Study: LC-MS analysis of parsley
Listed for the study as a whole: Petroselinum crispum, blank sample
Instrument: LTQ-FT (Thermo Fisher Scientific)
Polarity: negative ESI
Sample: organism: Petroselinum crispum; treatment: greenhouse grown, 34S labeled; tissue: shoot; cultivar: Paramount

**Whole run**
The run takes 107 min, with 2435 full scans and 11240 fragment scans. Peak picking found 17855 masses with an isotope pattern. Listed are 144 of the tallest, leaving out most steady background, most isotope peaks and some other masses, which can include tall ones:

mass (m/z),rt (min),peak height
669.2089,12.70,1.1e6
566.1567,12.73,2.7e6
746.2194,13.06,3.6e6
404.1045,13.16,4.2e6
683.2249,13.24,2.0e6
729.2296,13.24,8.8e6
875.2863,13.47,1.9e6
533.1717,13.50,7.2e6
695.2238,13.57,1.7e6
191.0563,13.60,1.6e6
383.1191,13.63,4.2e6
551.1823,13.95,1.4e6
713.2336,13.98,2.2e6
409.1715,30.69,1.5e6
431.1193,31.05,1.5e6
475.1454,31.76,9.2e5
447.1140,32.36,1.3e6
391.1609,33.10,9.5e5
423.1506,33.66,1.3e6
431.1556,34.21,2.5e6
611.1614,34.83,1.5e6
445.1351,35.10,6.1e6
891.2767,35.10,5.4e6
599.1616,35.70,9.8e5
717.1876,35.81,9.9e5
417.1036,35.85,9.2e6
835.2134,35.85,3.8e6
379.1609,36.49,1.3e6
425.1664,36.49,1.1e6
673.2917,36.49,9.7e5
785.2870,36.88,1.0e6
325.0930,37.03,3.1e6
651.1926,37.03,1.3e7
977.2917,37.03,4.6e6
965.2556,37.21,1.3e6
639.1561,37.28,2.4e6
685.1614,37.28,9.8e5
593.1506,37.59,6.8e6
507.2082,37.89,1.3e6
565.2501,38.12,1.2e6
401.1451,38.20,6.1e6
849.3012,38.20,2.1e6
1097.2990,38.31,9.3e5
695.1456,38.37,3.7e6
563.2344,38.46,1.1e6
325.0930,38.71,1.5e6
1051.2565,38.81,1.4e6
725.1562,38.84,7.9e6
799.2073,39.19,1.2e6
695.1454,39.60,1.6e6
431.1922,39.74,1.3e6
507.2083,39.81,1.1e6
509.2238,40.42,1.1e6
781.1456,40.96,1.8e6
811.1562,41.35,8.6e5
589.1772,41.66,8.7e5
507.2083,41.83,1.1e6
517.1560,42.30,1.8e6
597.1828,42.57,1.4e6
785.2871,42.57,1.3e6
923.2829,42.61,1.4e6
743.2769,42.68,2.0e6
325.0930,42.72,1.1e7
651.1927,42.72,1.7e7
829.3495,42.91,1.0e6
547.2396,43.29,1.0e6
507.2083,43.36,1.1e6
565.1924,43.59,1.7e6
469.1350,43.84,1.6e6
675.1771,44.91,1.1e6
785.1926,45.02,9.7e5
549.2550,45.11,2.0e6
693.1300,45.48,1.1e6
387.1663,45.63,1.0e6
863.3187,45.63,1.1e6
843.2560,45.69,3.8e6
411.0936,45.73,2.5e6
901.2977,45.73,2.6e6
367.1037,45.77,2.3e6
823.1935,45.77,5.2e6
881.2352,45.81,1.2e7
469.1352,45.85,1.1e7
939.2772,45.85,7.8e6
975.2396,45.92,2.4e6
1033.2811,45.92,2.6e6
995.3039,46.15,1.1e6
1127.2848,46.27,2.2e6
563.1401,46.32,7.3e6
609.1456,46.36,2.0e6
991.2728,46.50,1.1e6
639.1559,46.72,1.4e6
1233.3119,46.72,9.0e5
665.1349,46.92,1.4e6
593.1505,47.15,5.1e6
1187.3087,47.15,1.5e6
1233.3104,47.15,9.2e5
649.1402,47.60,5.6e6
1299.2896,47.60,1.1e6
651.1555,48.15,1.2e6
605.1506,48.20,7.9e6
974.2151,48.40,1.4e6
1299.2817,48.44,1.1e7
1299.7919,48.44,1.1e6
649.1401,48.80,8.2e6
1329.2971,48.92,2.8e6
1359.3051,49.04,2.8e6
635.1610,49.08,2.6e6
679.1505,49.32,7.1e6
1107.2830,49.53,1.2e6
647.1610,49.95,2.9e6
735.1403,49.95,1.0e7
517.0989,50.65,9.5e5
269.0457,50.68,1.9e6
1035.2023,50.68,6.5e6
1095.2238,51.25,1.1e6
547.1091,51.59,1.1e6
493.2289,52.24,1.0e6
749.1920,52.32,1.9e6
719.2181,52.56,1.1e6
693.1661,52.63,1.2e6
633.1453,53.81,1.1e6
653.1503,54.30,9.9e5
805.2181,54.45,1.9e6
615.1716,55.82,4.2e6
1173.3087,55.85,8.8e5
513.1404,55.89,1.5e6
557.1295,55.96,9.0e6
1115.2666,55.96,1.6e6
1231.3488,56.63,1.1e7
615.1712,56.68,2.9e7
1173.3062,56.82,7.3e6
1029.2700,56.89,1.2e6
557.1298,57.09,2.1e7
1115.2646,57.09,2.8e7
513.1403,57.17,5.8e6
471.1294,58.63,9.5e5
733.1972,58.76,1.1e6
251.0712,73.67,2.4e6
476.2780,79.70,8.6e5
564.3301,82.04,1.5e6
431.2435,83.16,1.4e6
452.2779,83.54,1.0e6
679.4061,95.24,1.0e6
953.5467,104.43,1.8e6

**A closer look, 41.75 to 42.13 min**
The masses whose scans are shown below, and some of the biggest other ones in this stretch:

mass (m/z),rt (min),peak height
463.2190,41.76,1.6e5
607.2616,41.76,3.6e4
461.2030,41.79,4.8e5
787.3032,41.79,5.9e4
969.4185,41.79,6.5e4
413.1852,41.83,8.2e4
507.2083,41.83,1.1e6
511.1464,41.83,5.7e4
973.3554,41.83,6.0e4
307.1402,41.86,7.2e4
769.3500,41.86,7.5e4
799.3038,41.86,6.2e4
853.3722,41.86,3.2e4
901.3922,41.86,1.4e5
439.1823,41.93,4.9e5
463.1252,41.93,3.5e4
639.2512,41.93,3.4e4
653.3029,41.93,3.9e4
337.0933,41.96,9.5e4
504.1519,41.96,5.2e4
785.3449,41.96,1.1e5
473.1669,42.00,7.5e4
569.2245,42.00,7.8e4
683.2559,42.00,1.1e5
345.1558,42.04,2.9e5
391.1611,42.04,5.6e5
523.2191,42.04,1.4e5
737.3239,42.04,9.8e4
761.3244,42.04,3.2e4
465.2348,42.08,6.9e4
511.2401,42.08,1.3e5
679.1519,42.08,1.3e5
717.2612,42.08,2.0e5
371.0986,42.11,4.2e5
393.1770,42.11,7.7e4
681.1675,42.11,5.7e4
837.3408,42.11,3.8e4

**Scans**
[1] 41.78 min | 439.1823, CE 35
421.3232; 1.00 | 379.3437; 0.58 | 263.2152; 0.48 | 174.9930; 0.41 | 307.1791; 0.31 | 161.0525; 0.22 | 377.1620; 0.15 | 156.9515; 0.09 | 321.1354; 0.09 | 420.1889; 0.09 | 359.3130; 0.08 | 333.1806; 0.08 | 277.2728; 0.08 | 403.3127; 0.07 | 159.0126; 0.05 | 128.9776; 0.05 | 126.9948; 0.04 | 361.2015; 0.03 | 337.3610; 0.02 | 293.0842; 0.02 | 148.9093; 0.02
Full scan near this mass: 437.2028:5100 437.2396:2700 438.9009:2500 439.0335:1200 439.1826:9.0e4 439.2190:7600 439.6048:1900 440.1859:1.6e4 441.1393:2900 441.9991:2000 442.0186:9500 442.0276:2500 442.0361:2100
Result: Tentative composition C18H31O12-. This scan alone may not settle the call. Much of the strong signal is not assigned to this ion.

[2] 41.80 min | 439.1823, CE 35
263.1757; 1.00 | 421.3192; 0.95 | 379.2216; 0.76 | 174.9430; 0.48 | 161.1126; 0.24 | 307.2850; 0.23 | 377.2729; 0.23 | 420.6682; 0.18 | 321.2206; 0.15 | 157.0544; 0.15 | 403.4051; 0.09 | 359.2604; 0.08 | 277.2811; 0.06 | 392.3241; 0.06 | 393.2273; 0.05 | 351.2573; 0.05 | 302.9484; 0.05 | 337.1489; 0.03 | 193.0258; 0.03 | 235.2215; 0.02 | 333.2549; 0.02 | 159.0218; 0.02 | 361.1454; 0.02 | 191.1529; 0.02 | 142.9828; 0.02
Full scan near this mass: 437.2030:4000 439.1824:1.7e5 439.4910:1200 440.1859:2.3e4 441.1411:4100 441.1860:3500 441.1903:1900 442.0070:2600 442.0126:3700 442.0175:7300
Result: Tentative composition C18H31O12-. This scan alone may not settle the call. Much of the strong signal is not assigned to this ion.

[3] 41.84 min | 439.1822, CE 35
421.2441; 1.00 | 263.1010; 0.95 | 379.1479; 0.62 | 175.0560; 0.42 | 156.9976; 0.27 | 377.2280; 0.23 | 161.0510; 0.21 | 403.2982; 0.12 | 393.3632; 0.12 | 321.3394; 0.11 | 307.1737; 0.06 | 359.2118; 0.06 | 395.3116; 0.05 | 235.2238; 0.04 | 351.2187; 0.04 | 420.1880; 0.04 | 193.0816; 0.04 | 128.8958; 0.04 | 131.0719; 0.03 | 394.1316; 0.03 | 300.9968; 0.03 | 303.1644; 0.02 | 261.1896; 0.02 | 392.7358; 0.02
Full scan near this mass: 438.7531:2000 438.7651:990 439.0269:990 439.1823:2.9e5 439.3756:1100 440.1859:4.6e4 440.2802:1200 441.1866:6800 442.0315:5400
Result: Tentative composition C18H31O12-. This scan alone may not settle the call. Much of the strong signal is not assigned to this ion.

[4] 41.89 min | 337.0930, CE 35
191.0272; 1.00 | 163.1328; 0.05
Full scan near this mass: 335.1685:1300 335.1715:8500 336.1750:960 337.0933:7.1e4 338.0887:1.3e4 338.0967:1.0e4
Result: Tentative composition C16H17O8-. This scan alone may not settle the call. Much of the strong signal is not assigned to this ion.

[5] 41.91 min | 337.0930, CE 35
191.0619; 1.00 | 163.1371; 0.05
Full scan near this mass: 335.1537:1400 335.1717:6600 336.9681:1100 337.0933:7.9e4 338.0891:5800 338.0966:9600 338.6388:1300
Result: Tentative composition C16H17O8-. This scan alone may not settle the call. Much of the strong signal is not assigned to this ion.

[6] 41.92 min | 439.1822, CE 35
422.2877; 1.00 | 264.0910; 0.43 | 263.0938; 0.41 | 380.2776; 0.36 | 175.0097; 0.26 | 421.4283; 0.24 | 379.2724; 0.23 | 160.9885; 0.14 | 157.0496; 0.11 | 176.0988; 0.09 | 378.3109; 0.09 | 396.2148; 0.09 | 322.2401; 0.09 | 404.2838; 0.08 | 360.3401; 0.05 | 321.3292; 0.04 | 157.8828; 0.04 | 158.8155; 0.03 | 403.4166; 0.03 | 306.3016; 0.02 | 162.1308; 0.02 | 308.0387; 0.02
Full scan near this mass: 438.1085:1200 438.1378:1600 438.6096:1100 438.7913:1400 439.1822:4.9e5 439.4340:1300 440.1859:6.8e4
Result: Tentative composition C18H31O12-. This scan alone may not settle the call. Much of the strong signal is not assigned to this ion.

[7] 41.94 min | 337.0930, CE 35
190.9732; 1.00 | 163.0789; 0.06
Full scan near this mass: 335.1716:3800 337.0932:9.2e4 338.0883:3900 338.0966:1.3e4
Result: Tentative composition C16H17O8-. This scan alone may not settle the call. Much of the strong signal is not assigned to this ion.

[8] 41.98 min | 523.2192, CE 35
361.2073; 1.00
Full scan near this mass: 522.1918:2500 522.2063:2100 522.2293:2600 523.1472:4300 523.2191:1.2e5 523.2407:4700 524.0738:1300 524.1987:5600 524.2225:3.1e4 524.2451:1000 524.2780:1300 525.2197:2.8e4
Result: Tentative composition C26H35O11-. This scan alone may not settle the call.

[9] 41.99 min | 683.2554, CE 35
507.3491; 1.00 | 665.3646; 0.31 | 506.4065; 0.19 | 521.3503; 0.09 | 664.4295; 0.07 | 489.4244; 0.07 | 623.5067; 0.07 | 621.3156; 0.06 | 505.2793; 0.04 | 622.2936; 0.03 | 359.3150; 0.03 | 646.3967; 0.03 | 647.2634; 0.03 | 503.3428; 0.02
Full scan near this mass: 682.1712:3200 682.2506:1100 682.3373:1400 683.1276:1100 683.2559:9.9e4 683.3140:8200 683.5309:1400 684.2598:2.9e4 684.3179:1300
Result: Tentative composition C32H43O16-. Much of the strong signal is not assigned to this ion.

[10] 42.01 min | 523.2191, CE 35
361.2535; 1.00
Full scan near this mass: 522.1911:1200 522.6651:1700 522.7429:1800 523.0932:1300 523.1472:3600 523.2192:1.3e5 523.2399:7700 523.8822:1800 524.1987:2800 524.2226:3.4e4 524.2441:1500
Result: Tentative composition C26H35O11-. This scan alone may not settle the call. Much of the strong signal is not assigned to this ion.

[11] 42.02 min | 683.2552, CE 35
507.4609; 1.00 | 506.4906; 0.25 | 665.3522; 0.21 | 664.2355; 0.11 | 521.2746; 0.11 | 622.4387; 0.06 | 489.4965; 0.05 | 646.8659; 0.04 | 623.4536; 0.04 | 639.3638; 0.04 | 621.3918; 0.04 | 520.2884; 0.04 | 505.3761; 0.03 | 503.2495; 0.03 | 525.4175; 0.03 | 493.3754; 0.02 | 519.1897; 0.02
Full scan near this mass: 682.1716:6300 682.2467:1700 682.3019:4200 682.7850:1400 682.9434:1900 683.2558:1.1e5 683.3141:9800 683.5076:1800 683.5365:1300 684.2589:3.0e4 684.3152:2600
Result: Tentative composition C32H43O16-. Much of the strong signal is not assigned to this ion.

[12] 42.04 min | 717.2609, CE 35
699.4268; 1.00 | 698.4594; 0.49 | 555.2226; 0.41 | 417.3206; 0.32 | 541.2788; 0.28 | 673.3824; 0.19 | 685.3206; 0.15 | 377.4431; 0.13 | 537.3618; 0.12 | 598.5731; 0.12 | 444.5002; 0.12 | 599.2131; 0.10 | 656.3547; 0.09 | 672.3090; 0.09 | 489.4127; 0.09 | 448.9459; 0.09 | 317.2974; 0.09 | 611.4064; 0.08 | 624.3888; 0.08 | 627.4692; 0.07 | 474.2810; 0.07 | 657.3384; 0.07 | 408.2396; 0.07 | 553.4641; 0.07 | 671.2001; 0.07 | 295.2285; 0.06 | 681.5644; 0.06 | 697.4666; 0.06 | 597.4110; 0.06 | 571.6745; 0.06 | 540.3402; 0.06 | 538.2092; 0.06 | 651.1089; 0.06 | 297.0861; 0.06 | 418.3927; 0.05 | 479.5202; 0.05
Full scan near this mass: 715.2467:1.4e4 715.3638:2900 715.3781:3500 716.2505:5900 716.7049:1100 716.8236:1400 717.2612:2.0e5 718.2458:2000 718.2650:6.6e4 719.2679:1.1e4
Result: Tentative composition C32H45O18-. Much of the strong signal is not assigned to this ion.

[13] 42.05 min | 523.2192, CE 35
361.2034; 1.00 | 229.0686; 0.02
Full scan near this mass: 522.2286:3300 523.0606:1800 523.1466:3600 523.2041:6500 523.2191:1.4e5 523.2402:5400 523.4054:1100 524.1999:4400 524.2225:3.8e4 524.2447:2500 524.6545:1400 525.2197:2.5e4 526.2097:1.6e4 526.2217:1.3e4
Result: Tentative composition C26H35O11-. Confidence 0.66.
Peaks:
- 361.2034 C21H29O5-

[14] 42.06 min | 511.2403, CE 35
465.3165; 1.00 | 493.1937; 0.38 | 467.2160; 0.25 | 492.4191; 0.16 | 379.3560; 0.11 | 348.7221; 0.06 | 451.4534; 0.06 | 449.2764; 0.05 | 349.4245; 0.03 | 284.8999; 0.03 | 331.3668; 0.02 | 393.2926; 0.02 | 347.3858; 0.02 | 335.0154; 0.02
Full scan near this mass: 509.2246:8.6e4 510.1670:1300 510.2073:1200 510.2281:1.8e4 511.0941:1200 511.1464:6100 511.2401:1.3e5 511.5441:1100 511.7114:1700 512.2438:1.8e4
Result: Tentative composition C22H39O13-. This scan alone may not settle the call. Much of the strong signal is not assigned to this ion.

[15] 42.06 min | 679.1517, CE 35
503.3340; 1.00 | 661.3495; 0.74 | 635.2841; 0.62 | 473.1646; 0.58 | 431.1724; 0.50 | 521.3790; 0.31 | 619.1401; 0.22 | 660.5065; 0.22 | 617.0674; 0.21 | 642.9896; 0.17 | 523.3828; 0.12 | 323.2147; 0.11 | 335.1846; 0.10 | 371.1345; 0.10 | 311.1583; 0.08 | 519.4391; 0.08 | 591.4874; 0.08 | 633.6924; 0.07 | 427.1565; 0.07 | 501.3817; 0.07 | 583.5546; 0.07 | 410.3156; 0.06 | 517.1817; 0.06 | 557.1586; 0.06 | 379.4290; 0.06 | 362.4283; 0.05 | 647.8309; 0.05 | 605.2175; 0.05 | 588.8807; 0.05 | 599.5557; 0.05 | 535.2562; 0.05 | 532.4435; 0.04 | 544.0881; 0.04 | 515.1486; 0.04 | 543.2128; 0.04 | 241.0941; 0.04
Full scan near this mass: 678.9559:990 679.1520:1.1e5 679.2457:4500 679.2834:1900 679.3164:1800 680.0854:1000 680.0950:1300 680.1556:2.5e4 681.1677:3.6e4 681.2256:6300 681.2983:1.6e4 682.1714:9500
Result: Tentative composition C30H31O18-. This scan alone may not settle the call. Much of the strong signal is not assigned to this ion.

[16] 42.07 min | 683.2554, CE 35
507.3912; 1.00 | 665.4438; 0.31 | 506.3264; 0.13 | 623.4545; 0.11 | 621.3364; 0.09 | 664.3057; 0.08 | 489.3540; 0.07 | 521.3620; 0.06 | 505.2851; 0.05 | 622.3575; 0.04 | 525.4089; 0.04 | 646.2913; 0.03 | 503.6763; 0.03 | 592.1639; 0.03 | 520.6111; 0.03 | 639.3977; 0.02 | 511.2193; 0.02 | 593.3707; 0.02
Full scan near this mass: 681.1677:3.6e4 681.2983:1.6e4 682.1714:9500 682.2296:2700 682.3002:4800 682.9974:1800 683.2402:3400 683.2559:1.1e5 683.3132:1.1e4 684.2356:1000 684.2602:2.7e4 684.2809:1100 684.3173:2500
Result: Tentative composition C32H43O16-. Another ion of the same compound would help confirm this. Much of the strong signal is not assigned to this ion.

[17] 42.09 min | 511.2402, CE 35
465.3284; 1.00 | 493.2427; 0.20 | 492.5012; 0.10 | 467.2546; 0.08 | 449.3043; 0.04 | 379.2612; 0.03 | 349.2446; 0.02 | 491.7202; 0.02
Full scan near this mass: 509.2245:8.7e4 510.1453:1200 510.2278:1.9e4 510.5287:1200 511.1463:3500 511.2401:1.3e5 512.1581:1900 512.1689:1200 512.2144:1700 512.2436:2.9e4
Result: Tentative composition C22H39O13-. This scan alone may not settle the call. Much of the strong signal is not assigned to this ion.

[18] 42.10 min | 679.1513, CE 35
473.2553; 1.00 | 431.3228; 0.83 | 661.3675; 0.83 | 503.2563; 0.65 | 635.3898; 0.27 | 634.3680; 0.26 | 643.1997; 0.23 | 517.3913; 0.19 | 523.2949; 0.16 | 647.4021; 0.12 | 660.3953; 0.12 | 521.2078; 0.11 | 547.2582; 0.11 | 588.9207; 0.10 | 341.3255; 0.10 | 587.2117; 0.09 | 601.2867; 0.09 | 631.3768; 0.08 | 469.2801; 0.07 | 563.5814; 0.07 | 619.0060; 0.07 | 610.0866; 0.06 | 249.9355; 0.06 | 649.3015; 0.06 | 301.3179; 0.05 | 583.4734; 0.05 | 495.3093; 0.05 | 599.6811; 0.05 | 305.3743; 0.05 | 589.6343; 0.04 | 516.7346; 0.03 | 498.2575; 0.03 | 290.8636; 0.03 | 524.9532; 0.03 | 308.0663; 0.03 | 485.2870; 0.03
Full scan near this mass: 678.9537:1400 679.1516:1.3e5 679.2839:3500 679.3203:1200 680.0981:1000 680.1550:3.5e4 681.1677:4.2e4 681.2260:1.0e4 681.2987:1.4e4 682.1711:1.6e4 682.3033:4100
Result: Tentative composition C30H31O18-. This scan alone may not settle the call. Much of the strong signal is not assigned to this ion.

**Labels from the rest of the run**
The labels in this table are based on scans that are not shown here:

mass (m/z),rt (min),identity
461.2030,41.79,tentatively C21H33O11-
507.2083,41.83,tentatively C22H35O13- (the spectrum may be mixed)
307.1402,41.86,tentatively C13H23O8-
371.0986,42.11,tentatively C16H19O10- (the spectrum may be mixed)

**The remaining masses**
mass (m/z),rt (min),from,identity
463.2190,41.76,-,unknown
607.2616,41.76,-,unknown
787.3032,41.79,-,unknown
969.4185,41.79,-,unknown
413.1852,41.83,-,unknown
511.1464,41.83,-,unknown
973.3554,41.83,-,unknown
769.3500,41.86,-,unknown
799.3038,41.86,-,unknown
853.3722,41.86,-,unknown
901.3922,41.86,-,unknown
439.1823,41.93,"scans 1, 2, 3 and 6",tentatively C18H31O12- (the spectrum may be mixed)
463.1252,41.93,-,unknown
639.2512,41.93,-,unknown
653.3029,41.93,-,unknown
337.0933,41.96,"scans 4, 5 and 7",tentatively C16H17O8- (the spectrum may be mixed)
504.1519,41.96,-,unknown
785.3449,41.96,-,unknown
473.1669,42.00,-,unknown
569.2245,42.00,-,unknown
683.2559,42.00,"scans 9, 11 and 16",tentatively C32H43O16- (the spectrum may be mixed)
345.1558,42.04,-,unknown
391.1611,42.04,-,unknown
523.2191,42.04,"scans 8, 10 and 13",tentatively C26H35O11-
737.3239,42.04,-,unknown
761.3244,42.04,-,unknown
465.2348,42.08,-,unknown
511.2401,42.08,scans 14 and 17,tentatively C22H39O13- (the spectrum may be mixed)
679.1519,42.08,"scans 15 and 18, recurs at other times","tentatively C30H31O18- (the spectrum may be mixed) (perhaps background, or a peak's tail)"
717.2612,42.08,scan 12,tentatively C32H45O18- (the spectrum may be mixed)
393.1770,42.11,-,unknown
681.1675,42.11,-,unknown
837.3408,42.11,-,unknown